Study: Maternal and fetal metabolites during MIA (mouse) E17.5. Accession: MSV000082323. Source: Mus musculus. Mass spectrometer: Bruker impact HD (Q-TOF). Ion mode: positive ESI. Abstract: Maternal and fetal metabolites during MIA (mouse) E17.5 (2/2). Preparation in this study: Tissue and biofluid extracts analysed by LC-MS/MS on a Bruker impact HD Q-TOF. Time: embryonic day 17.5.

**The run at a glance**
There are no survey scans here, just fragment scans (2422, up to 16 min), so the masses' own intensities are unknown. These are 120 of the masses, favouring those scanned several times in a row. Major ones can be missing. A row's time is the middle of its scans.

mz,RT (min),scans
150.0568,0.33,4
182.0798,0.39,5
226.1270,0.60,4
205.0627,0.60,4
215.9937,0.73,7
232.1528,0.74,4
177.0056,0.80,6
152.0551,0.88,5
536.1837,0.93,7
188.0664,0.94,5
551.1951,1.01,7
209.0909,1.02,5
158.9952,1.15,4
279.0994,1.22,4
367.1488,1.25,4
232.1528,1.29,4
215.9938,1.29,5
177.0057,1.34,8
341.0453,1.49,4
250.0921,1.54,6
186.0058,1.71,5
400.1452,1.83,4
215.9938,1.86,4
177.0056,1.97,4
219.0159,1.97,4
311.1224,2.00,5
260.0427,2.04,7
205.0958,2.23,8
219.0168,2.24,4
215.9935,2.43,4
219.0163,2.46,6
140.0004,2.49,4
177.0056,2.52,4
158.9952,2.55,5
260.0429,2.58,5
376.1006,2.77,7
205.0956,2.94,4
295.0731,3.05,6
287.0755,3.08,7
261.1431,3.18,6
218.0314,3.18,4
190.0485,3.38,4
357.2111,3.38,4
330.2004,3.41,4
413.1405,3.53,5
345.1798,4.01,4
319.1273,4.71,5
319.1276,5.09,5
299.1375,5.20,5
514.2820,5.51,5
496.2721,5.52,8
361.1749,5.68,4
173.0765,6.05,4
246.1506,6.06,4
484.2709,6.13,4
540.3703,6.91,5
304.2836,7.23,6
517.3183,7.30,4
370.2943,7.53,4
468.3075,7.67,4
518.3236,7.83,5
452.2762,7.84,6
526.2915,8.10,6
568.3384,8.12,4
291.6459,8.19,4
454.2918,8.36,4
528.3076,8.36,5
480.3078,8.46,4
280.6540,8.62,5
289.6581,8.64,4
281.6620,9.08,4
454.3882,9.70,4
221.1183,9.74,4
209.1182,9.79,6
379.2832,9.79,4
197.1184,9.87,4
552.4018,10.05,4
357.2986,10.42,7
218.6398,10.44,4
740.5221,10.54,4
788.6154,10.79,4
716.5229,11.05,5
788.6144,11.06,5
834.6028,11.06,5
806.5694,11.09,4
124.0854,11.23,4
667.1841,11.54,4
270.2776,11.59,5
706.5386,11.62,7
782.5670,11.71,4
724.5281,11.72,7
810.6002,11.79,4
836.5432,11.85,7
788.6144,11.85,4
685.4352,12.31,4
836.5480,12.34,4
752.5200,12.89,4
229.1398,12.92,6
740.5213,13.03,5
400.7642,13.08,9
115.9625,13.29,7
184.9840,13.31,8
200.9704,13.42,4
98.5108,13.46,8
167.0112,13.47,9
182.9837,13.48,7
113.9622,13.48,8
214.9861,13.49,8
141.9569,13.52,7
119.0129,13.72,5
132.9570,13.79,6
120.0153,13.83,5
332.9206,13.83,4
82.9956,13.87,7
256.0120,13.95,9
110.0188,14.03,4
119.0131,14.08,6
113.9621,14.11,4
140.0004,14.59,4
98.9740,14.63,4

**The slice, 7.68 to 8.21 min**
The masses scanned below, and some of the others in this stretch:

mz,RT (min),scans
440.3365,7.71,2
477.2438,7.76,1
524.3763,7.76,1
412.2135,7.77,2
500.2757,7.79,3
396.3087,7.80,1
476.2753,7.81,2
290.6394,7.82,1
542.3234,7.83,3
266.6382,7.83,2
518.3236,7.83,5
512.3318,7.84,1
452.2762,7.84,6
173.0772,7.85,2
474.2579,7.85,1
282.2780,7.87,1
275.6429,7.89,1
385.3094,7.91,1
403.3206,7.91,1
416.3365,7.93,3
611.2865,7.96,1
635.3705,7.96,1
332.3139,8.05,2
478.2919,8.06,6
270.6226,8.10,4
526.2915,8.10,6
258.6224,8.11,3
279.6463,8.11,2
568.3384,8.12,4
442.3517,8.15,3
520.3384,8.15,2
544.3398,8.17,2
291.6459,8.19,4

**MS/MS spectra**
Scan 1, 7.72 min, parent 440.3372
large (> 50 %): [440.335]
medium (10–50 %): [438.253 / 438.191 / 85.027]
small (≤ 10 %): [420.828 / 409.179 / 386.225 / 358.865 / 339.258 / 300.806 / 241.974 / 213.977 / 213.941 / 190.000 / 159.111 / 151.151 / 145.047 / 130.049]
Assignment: Ion formula probably C25H46NO5+. This scan alone may not settle the call.

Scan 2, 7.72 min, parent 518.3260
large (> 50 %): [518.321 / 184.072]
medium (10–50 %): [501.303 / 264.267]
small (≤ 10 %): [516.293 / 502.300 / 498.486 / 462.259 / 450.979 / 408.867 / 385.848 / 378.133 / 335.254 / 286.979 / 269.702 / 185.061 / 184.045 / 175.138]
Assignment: Likely formula C26H48NO7P ([M+H]+, ion C26H49NO7P+). Confidence 0.72. Class: Glycerophospholipids. This scan alone may not settle the call.
Peak formulas, by exact mass: 184.072 = C5H15NO4P+; 264.267 = C18H34N+; 335.254 = C21H35O3+ (C5H14NO4P lost); 518.321 = precursor

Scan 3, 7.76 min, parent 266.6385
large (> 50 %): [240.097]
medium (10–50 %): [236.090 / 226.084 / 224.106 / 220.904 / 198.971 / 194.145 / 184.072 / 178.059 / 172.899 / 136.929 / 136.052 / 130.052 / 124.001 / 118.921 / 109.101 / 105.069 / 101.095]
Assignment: Unassigned.

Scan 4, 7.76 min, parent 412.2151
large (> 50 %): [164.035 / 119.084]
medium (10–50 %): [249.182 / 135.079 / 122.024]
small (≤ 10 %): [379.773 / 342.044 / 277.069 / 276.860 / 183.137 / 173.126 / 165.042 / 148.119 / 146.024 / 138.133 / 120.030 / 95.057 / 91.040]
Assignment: Fragments with one fitting formula: 119.084 C9H11+.

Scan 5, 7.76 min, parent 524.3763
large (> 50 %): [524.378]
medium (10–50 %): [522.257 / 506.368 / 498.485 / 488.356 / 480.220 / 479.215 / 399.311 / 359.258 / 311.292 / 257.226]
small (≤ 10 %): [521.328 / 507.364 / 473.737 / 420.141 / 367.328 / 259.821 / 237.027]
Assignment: No confident match or formula.

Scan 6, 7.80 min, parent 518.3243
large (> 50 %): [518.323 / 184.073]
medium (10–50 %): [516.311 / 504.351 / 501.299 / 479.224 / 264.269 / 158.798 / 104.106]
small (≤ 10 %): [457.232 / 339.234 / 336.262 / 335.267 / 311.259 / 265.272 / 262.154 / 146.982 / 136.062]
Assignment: Ion formula probably C26H49NO7P+. This scan alone may not settle the call.

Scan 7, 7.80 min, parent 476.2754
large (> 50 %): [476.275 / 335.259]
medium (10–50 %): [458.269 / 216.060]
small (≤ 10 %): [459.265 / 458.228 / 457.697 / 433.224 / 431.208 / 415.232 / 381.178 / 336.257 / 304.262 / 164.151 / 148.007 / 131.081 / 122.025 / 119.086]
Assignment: The ion is C23H43NO7P+.

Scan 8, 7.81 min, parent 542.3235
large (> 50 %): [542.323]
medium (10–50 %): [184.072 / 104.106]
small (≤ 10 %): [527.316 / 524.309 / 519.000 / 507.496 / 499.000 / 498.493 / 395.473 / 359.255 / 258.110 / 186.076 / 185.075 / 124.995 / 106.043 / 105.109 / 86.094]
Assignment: lysophosphatidylcholine; LPC 20:5; C28H48NO7P; [M+H]+.
Peak formulas, by exact mass: 104.106 = C5H14NO+; 184.072 = C5H15NO4P+; 524.309 = C28H47NO6P+ (H2O lost); 542.323 = precursor

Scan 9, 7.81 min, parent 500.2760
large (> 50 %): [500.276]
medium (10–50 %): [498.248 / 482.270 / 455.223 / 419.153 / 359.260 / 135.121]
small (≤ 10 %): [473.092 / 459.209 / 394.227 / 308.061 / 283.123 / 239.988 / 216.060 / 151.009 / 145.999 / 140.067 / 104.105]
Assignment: The ion is C25H43NO7P+. This scan alone may not settle the call.

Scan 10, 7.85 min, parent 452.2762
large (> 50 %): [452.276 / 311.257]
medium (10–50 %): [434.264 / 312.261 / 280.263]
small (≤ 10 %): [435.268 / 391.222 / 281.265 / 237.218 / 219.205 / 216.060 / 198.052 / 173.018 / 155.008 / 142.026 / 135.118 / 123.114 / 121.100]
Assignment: Lipid: LPE 16:1 (C21H42NO7P, [M+H]+).
Peak formulas, by exact mass: 216.060 = C5H15NO6P+; 280.263 = C18H34NO+ (C3H9O6P lost); 311.257 = C19H35O3+ (C2H8NO4P lost); 391.222 = C19H36O6P+ (C2H7NO lost); 434.264 = C21H41NO6P+ (H2O lost); 452.276 = precursor

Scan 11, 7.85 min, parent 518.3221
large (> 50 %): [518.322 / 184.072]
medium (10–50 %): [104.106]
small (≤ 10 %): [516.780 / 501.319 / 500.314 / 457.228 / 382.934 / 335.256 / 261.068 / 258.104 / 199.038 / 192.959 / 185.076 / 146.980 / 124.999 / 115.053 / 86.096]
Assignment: Fragments are those of a lysophosphatidylcholine. Mass fits LPC 18:3, C26H48NO7P, as [M+H]+. Double-bond position and branching are not determined.
Peak formulas, by exact mass: 104.106 = C5H14NO+; 124.999 = C2H6O4P+; 184.072 = C5H15NO4P+; 518.322 = precursor

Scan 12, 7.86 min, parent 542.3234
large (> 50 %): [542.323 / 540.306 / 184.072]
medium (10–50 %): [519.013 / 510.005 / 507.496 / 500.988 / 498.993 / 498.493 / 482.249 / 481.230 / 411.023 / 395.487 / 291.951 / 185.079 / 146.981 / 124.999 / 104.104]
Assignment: Ion formula probably C28H49NO7P+.

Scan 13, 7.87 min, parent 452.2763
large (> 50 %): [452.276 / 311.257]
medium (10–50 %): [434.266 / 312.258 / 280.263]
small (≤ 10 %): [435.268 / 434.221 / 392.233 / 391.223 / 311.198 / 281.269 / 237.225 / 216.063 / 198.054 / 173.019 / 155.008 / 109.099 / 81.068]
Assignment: lysophosphatidylethanolamine; LPE 16:1; C21H42NO7P; [M+H]+.
Peak formulas, by exact mass: 280.263 = C18H34NO+ (C3H9O6P lost); 311.257 = C19H35O3+ (C2H8NO4P lost); 391.223 = C19H36O6P+ (C2H7NO lost); 452.276 = precursor

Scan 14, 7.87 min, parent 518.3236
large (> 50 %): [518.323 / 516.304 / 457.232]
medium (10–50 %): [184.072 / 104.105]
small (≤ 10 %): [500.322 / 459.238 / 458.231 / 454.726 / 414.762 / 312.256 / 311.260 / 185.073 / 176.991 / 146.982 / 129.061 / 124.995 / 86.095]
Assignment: Likely formula C26H48NO7P ([M+H]+, ion C26H49NO7P+).

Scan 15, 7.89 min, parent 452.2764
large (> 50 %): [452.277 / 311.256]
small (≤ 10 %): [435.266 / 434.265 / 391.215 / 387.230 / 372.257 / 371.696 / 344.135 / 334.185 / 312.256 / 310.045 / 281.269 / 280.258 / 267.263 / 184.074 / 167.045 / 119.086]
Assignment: The ion is C21H43NO7P+. Confidence 0.95. Class: Glycerophospholipids.
Peak formulas, by exact mass: 167.045 = C5H12O4P+; 311.256 = C19H35O3+ (C2H8NO4P lost); 434.265 = C21H41NO6P+ (H2O lost); 452.277 = precursor

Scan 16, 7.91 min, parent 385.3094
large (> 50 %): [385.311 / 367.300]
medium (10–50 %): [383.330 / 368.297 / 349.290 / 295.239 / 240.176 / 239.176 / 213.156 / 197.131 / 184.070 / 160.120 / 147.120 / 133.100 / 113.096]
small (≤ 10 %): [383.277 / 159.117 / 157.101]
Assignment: Fragments with one fitting formula: 157.101 C12H13+, 133.100 C10H13+, 113.096 C7H13O+.

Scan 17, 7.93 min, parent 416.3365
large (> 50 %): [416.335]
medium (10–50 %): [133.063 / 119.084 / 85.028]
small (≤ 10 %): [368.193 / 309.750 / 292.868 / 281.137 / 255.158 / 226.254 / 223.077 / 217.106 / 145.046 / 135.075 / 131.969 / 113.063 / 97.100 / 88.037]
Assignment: Ion formula probably C23H46NO5+. This scan alone may not settle the call. Confidence 0.72.
Peak formulas, by exact mass: 85.028 = C4H5O2+; 97.100 = C7H13+; 119.084 = C9H11+; 133.063 = C9H9O+; 217.106 = C10H17O5+ (C13H29N lost); 416.335 = precursor

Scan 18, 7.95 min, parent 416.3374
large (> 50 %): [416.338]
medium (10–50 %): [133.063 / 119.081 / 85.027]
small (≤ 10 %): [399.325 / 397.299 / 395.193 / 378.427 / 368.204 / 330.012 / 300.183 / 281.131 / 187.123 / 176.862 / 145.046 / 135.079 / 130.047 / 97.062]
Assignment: Fragments with one fitting formula: 85.027 C4H5O2+.

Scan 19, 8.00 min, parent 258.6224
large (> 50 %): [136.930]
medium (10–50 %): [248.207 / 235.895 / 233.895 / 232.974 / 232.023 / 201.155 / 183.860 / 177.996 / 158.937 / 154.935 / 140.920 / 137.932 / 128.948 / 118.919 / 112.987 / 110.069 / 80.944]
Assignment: Likely inorganic or metal-containing ion. This scan alone may not settle the call. Confidence 0.78.

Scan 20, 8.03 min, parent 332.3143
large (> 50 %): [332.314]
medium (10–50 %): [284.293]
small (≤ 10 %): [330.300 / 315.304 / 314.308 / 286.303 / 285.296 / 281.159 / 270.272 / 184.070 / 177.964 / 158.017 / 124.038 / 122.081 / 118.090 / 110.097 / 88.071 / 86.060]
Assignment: Ion formula probably C19H42NO3+. This scan alone may not settle the call. Confidence 0.79.
Peak formulas, by exact mass: 86.060 = C4H8NO+; 122.081 = C4H12NO3+; 284.293 = C18H38NO+ (CH4O2 lost); 332.314 = precursor

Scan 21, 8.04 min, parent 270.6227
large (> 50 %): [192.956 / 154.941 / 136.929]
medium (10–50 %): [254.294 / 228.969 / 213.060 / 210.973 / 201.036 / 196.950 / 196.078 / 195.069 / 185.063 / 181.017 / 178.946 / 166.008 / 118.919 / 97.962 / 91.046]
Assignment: Likely inorganic or metal-containing ion. This scan alone may not settle the call. Confidence 0.78.

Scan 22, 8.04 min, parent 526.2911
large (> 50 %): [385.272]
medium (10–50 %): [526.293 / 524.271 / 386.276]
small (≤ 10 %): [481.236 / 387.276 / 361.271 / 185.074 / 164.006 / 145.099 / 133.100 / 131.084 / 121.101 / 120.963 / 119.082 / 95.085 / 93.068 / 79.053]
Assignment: lysophosphatidylethanolamine; LPE 22:6; C27H44NO7P; [M+H]+. The chain is known only by its carbons and double bonds.
Peak formulas, by exact mass: 385.272 = C25H37O3+ (C2H8NO4P lost); 526.293 = precursor

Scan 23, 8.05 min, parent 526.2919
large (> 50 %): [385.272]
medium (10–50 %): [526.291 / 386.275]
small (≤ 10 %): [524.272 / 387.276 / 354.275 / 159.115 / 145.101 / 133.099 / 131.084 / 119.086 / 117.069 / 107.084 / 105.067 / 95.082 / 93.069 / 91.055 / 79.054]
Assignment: Level 3: LPE 22:6 | C27H44NO7P | [M+H]+. The chain is known only by its carbons and double bonds.
Peak formulas, by exact mass: 131.084 = C10H11+; 385.272 = C25H37O3+ (C2H8NO4P lost); 526.291 = precursor

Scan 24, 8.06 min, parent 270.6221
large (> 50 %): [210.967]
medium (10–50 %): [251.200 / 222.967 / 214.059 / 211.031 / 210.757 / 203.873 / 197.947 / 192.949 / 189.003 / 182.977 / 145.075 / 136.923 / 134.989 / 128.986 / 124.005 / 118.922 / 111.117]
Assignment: Likely inorganic or metal-containing ion. This scan alone may not settle the call. Confidence 0.76.

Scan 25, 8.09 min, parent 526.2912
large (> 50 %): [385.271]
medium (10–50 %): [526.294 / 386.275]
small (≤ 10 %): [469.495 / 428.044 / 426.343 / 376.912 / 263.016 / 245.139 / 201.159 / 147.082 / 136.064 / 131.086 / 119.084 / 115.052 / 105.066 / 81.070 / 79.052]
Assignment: lysophosphatidylethanolamine; LPE 22:6; C27H44NO7P; [M+H]+. Double-bond position and branching are not determined.
Peak formulas, by exact mass: 119.084 = C9H11+; 385.271 = C25H37O3+ (C2H8NO4P lost)

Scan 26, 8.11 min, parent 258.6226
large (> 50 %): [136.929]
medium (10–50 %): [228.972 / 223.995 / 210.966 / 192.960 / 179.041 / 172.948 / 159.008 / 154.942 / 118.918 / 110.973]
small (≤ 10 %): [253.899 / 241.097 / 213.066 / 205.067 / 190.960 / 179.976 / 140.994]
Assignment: Likely inorganic or metal-containing ion. Confidence 0.80.

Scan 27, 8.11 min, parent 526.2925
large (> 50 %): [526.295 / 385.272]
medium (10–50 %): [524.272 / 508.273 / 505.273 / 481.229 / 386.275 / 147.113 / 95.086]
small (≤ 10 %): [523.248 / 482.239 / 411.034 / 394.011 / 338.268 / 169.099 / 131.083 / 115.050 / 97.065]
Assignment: LPE 22:6, C27H44NO7P, [M+H]+; lysophosphatidylethanolamine by its class-specific fragments.
Peak formulas, by exact mass: 97.065 = C6H9O+; 131.083 = C10H11+; 169.099 = C13H13+; 338.268 = C20H36NO3+ (C7H9O4P lost); 385.272 = C25H37O3+ (C2H8NO4P lost); 481.229 = C25H38O7P+ (C2H7N lost); 482.239 = C25H39O7P+•

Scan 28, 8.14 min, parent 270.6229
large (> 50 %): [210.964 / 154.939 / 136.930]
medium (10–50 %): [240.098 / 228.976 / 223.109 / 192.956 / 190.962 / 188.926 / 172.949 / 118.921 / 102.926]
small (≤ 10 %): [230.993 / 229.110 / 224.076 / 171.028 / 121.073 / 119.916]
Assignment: Likely inorganic or metal-containing ion. Confidence 0.80.

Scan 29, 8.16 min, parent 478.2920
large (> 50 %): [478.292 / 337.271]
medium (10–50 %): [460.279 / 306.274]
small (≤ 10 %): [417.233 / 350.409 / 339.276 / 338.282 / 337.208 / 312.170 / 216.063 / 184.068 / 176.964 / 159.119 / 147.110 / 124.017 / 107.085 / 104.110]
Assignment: The ion is C23H45NO7P+. Confidence 0.98. Class: Glycerophospholipids.
Peak formulas, by exact mass: 107.085 = C8H11+; 216.063 = C12H10NO3+; 306.274 = C20H36NO+ (C3H9O6P lost); 337.208 = C16H34O5P+ (C7H11NO2 lost); 337.271 = C21H37O3+ (C2H8NO4P lost); 417.233 = C21H38O6P+ (C2H7NO lost); 460.279 = C23H43NO6P+ (H2O lost); 478.292 = precursor

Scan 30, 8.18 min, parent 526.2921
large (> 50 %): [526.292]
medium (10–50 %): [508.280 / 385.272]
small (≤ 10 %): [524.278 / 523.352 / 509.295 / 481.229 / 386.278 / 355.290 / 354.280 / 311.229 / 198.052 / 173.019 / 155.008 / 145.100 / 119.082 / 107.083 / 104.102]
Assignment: [M+H]+ of LPE 22:6, C27H44NO7P (rule-based lipid annotation).
Peak formulas, by exact mass: 145.100 = C11H13+; 173.019 = C3H10O6P+; 385.272 = C25H37O3+ (C2H8NO4P lost); 481.229 = C25H38O7P+ (C2H7N lost); 508.280 = C27H43NO6P+ (H2O lost); 526.292 = precursor

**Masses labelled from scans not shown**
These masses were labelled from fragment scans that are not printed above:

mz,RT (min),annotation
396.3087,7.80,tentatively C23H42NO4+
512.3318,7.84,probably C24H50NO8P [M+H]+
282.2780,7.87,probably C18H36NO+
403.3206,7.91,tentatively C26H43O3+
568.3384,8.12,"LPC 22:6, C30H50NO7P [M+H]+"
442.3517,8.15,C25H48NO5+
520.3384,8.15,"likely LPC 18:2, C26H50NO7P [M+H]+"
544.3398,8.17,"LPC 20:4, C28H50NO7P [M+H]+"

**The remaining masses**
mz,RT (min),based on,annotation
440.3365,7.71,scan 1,tentatively C25H46NO5+
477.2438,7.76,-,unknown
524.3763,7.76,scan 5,unknown
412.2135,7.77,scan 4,unknown
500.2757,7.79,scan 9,probably C25H43NO7P+
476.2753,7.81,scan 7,probably C23H43NO7P+
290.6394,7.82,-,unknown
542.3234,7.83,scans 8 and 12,"LPC 20:5, C28H48NO7P [M+H]+"
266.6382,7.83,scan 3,unknown
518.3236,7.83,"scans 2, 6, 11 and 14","LPC 18:3, C26H48NO7P [M+H]+"
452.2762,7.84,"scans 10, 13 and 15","LPE 16:1, C21H42NO7P [M+H]+"
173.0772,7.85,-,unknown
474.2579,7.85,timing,probably [M+Na]+ of the molecule that gives 452.2762 (LPE 16:1)
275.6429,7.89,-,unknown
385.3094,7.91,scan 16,unknown
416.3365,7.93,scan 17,tentatively C23H46NO5+
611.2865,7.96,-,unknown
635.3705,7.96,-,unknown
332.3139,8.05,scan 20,tentatively C19H42NO3+
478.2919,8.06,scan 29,C23H45NO7P+
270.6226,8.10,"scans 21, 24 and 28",probably an inorganic or metal-containing ion
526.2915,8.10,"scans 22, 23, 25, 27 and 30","LPE 22:6, C27H44NO7P [M+H]+"
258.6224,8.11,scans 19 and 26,probably an inorganic or metal-containing ion
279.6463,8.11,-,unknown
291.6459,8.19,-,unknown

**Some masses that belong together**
- At 7.84 min, 2 masses probably come from one molecule, LPE 16:1 (C21H42NO7P): 452.2762 [M+H]+ and 474.2579 [M+Na]+.